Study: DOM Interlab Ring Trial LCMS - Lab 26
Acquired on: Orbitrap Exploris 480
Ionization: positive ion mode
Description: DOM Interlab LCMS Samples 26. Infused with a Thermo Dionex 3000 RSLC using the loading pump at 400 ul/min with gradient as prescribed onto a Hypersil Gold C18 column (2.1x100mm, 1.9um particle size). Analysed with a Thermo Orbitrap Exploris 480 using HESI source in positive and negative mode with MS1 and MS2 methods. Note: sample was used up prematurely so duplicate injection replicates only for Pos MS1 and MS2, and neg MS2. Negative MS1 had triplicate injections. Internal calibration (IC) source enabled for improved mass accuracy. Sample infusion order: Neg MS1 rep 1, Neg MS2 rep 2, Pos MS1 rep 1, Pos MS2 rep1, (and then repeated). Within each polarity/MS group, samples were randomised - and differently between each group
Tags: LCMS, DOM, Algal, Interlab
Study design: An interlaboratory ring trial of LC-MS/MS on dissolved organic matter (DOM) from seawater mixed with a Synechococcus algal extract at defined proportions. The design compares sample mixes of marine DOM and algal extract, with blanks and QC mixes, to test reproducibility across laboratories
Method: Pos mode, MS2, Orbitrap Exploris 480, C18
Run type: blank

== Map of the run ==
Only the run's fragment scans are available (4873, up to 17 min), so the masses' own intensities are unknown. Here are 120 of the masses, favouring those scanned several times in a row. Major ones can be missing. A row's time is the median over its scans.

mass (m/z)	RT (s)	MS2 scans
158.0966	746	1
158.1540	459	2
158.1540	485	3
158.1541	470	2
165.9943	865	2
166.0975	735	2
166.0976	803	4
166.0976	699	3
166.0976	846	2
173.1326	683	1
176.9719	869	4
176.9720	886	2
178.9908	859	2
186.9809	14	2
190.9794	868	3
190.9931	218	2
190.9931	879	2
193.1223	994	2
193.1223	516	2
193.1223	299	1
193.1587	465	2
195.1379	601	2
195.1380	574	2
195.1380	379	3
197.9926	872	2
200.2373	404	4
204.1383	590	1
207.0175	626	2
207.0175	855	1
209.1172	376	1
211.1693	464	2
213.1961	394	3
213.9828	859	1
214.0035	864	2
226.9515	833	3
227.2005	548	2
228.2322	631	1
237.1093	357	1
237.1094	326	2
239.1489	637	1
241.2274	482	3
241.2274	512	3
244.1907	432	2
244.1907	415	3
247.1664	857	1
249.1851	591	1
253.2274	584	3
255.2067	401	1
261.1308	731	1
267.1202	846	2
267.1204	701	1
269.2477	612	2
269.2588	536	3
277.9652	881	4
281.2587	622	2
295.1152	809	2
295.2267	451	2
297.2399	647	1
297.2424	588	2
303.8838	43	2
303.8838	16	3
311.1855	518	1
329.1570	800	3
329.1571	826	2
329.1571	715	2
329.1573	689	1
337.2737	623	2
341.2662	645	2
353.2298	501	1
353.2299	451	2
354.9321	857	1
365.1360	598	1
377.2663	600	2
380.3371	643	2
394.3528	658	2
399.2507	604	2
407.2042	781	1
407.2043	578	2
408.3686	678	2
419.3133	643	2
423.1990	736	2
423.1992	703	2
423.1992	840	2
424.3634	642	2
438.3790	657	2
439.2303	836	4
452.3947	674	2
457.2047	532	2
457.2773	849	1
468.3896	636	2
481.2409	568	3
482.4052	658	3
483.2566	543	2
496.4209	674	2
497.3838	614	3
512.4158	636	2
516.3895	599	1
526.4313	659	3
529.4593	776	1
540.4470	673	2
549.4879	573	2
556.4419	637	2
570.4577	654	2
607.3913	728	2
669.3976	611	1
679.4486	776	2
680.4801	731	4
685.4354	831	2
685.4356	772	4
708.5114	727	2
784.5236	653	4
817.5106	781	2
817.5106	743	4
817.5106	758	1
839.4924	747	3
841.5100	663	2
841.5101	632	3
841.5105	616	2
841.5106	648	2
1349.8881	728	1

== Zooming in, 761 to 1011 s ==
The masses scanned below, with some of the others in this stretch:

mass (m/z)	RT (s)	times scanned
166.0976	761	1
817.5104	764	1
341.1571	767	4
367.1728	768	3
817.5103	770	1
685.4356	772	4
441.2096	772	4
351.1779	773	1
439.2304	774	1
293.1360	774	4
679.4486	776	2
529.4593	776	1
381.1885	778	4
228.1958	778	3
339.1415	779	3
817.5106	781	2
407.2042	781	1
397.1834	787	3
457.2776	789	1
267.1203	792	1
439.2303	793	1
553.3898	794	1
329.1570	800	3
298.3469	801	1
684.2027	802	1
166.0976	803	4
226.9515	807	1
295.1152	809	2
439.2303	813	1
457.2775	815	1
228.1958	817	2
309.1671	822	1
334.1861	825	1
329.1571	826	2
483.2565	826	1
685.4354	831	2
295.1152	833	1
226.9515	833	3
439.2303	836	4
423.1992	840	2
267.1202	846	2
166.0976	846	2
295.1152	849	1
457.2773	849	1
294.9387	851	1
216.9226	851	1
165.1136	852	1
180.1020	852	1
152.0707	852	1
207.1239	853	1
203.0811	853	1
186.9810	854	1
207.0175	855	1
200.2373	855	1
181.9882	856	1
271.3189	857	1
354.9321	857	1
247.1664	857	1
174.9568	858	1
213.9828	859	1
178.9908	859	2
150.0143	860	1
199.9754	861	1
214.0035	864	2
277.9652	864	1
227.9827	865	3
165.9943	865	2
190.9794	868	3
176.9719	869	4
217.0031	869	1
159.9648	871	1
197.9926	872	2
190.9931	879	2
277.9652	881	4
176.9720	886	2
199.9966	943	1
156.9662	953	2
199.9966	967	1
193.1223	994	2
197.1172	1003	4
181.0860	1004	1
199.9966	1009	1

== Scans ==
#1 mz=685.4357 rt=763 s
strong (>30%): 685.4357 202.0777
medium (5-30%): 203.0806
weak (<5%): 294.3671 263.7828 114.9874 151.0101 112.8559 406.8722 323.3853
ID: [M+Na]+ of C42H63O4P, probably Tris(2,4-di-tert-butylphenyl)phosphate, CC(C)(C)c1ccc(OP(=O)(Oc2ccc(C(C)(C)C)cc2C(C)(C)C)Oc2ccc(C(C)(C)C)cc2C(C)(C)C)c(C(C)(C)C)c1. Another ion of the same compound would help confirm this. Confidence 0.74.

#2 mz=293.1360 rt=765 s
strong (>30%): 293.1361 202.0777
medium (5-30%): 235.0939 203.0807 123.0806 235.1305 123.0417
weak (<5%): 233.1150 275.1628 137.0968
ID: Best ion formula, uncertain: C14H22NaO5+. The call may need more than this one scan.

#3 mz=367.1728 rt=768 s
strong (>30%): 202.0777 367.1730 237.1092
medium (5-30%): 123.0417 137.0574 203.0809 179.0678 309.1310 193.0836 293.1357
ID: Likely formula C17H28O7 ([M+Na]+, ion C17H28NaO7+).

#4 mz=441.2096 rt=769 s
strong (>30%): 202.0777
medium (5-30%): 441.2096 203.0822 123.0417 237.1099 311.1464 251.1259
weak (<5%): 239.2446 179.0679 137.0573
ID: Best ion formula, uncertain: C20H34NaO9+. Another ion of the same compound would help confirm this. Confidence 0.68.
Assigned peaks: 441.2096: C20H34NaO9+ precursor; 311.1464: C14H24NaO6+; 251.1259: C12H20NaO4+; 237.1099: C11H18NaO4+; 123.0417: C5H8NaO2+

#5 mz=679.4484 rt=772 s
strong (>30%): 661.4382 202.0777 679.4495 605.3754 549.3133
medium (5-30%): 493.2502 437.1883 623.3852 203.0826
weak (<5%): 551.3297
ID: Likely formula C42H63O5P ([M+H]+, ion C42H64O5P+). This scan alone may not settle the call. Confidence 0.83.
Assigned peaks: 679.4495: C42H64O5P+ precursor; 661.4382: C42H62O4P+; 623.3852: C38H56O5P+; 605.3754: C38H54O4P+; 551.3297: C34H48O4P+; 549.3133: C34H46O4P+; 493.2502: C30H38O4P+; 437.1883: C26H30O4P+
Structure candidates for C42H63O5P [M+H]+, most likely first: CC(C)(C)c1ccc(OP(=O)(Oc2ccc(C(C)(C)C)cc2C(C)(C)C)Oc2ccc(C(C)(C)CO)cc2C(C)(C)C)c(C(C)(C)C)c1 (in silico): 0.12; CC(C)(C)c1ccc(OP(=O)(Oc2ccc(C(C)(C)C)cc2C(C)(C)C)Oc2ccc(C(C)(C)C)cc2C(C)(C)CO)c(C(C)(C)C)c1 (in silico): 0.03; other: 0.85

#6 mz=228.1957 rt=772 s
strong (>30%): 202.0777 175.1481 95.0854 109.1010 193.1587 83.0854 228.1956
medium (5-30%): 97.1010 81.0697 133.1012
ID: The ion is C13H26NO2+. Confidence 1.00. Likely class: Fatty Acyls.
Assigned peaks: 228.1956: C13H26NO2+ precursor; 193.1587: C13H21O+; 175.1481: C13H19+; 133.1012: C10H13+; 109.1010: C8H13+; 97.1010: C7H13+; 95.0854: C7H11+; 83.0854: C6H11+; 81.0697: C6H9+

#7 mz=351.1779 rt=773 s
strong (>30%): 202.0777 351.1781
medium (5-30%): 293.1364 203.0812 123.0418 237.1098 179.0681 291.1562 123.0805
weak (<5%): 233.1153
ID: Best ion formula, uncertain: C17H28NaO6+.

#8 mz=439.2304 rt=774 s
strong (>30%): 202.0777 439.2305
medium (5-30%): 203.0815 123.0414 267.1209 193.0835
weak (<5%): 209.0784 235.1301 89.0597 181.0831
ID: Best ion formula, uncertain: C21H36NaO8+. Confidence 0.75.
Assigned peaks: 439.2305: C21H36NaO8+ precursor; 267.1209: C12H20NaO5+; 235.1301: C12H20NaO3+; 209.0784: C9H14NaO4+; 193.0835: C9H14NaO3+; 181.0831: C8H14NaO3+; 123.0414: C5H8NaO2+; 89.0597: C4H9O2+

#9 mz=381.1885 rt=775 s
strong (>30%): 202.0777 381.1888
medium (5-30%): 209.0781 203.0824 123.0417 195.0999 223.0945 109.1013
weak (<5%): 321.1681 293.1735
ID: Likely formula C18H30O7 ([M+Na]+, ion C18H30NaO7+).

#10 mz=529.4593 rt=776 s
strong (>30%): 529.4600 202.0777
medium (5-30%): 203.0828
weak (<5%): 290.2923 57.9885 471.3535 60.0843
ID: The ion is C33H62NaO3+. Another ion of the same compound would help confirm this.

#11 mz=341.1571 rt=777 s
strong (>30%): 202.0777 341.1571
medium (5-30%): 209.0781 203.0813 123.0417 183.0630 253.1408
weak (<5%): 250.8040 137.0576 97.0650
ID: Best ion formula, uncertain: C15H26NaO7+. The call may need more than this one scan.

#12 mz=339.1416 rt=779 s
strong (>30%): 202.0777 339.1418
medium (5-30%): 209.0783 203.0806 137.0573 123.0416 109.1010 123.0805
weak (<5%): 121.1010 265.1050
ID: Best ion formula, uncertain: C15H24NaO7+.

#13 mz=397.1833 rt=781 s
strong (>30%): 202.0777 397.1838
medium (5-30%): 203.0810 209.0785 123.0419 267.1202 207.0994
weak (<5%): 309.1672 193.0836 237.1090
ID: Best ion formula, uncertain: C18H30NaO8+. Confidence 0.75.
Assigned peaks: 397.1838: C18H30NaO8+ precursor; 309.1672: C15H26NaO5+; 267.1202: C12H20NaO5+; 209.0785: C9H14NaO4+; 207.0994: C10H16NaO3+; 123.0419: C5H8NaO2+

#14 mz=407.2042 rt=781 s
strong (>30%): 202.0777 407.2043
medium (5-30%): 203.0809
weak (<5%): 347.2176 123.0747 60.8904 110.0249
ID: Best ion formula, uncertain: C20H32NaO7+. Another ion of the same compound would help confirm this. Confidence 0.83.

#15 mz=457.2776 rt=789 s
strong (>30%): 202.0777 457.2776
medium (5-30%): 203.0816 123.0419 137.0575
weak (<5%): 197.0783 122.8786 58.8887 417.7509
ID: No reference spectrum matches. Formula candidates: C22H42NaO8+, score 0.18.

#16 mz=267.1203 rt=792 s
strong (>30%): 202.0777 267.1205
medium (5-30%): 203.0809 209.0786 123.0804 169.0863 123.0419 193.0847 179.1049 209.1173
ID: Best ion formula, uncertain: C12H20NaO5+.

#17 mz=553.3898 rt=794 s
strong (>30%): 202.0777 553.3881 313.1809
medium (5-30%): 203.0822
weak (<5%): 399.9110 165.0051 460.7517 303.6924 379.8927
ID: The ion is C30H58NaO5S+. Another ion of the same compound would help confirm this.

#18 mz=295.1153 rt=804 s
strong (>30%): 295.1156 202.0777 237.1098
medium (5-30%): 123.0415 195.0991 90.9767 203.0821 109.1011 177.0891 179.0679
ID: Best ion formula, uncertain: C13H20NaO6+. The call may need more than this one scan.

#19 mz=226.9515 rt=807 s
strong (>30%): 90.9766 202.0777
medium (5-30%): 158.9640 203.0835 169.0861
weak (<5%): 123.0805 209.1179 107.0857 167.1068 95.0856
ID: Likely salt cluster ion. Confidence 0.97.

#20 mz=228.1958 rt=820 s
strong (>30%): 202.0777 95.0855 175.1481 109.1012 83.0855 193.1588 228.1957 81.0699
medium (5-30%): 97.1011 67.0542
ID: The ion is C13H26NO2+. Confidence 1.00.
Assigned peaks: 228.1957: C13H26NO2+ precursor; 193.1588: C13H21O+; 175.1481: C13H19+; 109.1012: C8H13+; 97.1011: C7H13+; 95.0855: C7H11+; 83.0855: C6H11+; 81.0699: C6H9+; 67.0542: C5H7+

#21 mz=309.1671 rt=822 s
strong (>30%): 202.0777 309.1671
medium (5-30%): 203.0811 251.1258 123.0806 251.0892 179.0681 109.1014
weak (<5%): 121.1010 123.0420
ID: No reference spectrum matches. Formula: undetermined.

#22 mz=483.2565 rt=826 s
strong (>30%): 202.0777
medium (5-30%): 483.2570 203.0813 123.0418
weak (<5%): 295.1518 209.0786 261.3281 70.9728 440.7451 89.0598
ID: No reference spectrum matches. Formula: undetermined.

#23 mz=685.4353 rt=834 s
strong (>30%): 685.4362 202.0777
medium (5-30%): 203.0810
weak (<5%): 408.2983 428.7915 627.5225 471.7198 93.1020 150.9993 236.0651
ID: Tentatively Tris(2,4-di-tert-butylphenyl)phosphate, CC(C)(C)c1ccc(OP(=O)(Oc2ccc(C(C)(C)C)cc2C(C)(C)C)Oc2ccc(C(C)(C)C)cc2C(C)(C)C)c(C(C)(C)C)c1 (C42H63O4P, [M+Na]+). Confidence 0.64. Likely class: Organic phosphoric acids and derivatives. Another ion of the same compound would help confirm this.

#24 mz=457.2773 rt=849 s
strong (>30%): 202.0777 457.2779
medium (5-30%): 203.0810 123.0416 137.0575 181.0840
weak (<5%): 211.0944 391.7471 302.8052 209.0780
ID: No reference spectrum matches. Formula candidates: C22H42NaO8+, score 0.46.

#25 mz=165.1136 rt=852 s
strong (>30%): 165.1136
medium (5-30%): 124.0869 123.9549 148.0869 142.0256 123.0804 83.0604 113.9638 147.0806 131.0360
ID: Best ion formula, uncertain: C8H13N4+.

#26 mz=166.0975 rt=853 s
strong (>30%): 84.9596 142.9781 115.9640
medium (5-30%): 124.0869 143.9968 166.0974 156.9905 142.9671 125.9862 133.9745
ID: The ion is C8H12N3O+. This scan alone may not settle the call. Some main peaks are unassigned, so the spectrum may be mixed.

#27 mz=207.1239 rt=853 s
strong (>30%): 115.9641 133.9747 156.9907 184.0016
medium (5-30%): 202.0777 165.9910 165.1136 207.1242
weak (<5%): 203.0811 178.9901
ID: Best ion formula, uncertain: C10H15N4O+. Another ion of the same compound would help confirm this. Some main peaks are unassigned, so the spectrum may be mixed.

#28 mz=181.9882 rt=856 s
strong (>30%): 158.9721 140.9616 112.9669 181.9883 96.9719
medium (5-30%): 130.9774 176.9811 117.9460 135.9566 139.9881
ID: Likely inorganic or metal-containing ion. Confidence 0.80.

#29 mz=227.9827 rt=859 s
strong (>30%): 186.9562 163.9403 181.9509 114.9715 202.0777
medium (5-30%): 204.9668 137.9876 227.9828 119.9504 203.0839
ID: Likely inorganic or metal-containing ion. Confidence 0.80.

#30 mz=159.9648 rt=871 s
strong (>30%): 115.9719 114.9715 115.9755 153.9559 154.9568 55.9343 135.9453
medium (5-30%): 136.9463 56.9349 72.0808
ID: Likely inorganic or metal-containing ion. Confidence 0.65.

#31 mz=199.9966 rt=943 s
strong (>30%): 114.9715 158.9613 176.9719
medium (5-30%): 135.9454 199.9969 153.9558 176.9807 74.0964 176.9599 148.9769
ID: Likely inorganic or metal-containing ion. Confidence 0.80.

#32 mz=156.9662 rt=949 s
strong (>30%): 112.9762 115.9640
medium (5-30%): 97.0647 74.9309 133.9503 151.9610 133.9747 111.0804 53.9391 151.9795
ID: Likely inorganic or metal-containing ion. Confidence 0.80.

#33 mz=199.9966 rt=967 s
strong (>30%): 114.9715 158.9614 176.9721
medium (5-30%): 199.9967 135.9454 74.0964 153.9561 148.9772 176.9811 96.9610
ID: Likely inorganic or metal-containing ion. Confidence 0.80.

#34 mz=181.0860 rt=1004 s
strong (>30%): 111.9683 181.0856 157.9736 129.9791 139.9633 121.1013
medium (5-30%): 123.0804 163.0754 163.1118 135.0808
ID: The ion is C10H13O3+. Some main peaks are unassigned, so the spectrum may be mixed.

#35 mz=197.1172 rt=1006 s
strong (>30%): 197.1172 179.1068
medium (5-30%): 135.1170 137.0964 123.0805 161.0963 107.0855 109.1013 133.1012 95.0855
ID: [M+H]+ of C11H16O3; a weak lead is Loliolide, CC1(C)CC(O)CC2(C)OC(=O)C=C12 or something close to it. Confidence 0.70. Likely class: Benzofurans.
Assigned peaks: 197.1172: C11H17O3+ precursor; 179.1068: C11H15O2+; 161.0963: C11H13O+; 137.0964: C9H13O+; 135.1170: C10H15+; 133.1012: C10H13+; 123.0805: C8H11O+; 109.1013: C8H13+; 107.0855: C8H11+; 95.0855: C7H11+
Structure candidates for C11H16O3 [M+H]+, most likely first: Loliolide, CC1(C)CC(O)CC2(C)OC(=O)C=C12: 0.34; other: 0.66

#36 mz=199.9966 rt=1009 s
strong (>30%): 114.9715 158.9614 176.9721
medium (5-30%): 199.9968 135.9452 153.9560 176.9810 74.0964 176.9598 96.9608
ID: Likely inorganic or metal-containing ion. Confidence 0.80.

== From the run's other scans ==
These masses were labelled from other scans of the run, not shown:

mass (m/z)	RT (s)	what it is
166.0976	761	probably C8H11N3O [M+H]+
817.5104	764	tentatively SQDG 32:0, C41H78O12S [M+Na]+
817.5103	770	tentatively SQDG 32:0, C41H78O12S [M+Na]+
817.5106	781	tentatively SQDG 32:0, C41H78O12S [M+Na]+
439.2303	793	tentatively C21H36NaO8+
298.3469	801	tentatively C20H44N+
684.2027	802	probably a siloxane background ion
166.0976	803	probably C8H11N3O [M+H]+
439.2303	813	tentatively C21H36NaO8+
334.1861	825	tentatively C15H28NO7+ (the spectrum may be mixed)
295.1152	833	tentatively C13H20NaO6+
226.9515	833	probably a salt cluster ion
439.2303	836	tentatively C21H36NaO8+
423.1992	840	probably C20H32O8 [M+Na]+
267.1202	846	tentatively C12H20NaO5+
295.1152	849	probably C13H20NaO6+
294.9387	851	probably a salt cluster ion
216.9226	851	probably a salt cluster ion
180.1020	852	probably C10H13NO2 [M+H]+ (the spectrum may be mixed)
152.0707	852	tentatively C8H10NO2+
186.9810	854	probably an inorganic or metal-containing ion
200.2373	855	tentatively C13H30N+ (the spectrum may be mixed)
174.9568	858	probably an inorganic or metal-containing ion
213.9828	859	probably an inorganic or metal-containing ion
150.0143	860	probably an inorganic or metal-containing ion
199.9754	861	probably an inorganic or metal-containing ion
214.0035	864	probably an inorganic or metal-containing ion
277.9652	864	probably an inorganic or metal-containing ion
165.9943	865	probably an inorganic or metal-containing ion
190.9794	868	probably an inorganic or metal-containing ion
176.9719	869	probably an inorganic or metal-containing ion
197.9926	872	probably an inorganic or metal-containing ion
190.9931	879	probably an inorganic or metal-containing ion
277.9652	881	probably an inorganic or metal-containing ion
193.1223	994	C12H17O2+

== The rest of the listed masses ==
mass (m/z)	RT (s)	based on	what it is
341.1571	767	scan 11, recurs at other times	tentatively C15H26NaO7+ (perhaps background, or a peak's tail)
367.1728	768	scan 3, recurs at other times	probably C17H28O7 [M+Na]+ (perhaps background, or a peak's tail)
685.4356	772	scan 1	likely Tris(2,4-di-tert-butylphenyl)phosphate, C42H63O4P [M+Na]+, usually a lab contaminant
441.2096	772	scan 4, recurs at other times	tentatively C20H34NaO9+ (perhaps background, or a peak's tail)
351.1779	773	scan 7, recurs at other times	tentatively C17H28NaO6+ (perhaps background, or a peak's tail)
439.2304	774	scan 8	tentatively C21H36NaO8+
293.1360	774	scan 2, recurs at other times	tentatively C14H22NaO5+ (perhaps background, or a peak's tail)
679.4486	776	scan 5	probably C42H63O5P [M+H]+
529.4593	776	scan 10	probably C33H62NaO3+
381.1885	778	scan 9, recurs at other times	probably C18H30O7 [M+Na]+ (perhaps background, or a peak's tail)
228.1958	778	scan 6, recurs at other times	C13H26NO2+ (perhaps background, or a peak's tail)
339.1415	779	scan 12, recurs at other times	tentatively C15H24NaO7+ (perhaps background, or a peak's tail)
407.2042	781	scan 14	tentatively C20H32NaO7+
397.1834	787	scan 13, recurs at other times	tentatively C18H30NaO8+ (perhaps background, or a peak's tail)
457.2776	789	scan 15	not assigned
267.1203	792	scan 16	tentatively C12H20NaO5+
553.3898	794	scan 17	probably C30H58NaO5S+
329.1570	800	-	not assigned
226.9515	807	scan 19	probably a salt cluster ion
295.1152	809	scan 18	tentatively C13H20NaO6+
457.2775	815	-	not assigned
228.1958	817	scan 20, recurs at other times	C13H26NO2+ (perhaps background, or a peak's tail)
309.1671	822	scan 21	not assigned
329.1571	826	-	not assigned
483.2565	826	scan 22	not assigned
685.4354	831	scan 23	tentatively Tris(2,4-di-tert-butylphenyl)phosphate, C42H63O4P [M+Na]+, usually a lab contaminant
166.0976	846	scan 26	probably C8H12N3O+ (the spectrum may be mixed)
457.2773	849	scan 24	not assigned
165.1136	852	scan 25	tentatively C8H13N4+
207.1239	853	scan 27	tentatively C10H15N4O+ (the spectrum may be mixed)
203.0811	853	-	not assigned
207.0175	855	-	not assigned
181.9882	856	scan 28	probably an inorganic or metal-containing ion
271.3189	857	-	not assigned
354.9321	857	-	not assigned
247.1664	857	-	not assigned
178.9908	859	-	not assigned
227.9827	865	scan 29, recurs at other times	probably an inorganic or metal-containing ion (perhaps background, or a peak's tail)
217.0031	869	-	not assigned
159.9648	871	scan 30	probably an inorganic or metal-containing ion
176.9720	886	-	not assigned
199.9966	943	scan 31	probably an inorganic or metal-containing ion
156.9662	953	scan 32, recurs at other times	probably an inorganic or metal-containing ion (perhaps background, or a peak's tail)
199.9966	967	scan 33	probably an inorganic or metal-containing ion
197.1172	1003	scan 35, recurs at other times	tentatively Loliolide or an isomer, C11H16O3 [M+H]+ (perhaps background, or a peak's tail)
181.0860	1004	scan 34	probably C10H13O3+ (the spectrum may be mixed)
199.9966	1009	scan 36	probably an inorganic or metal-containing ion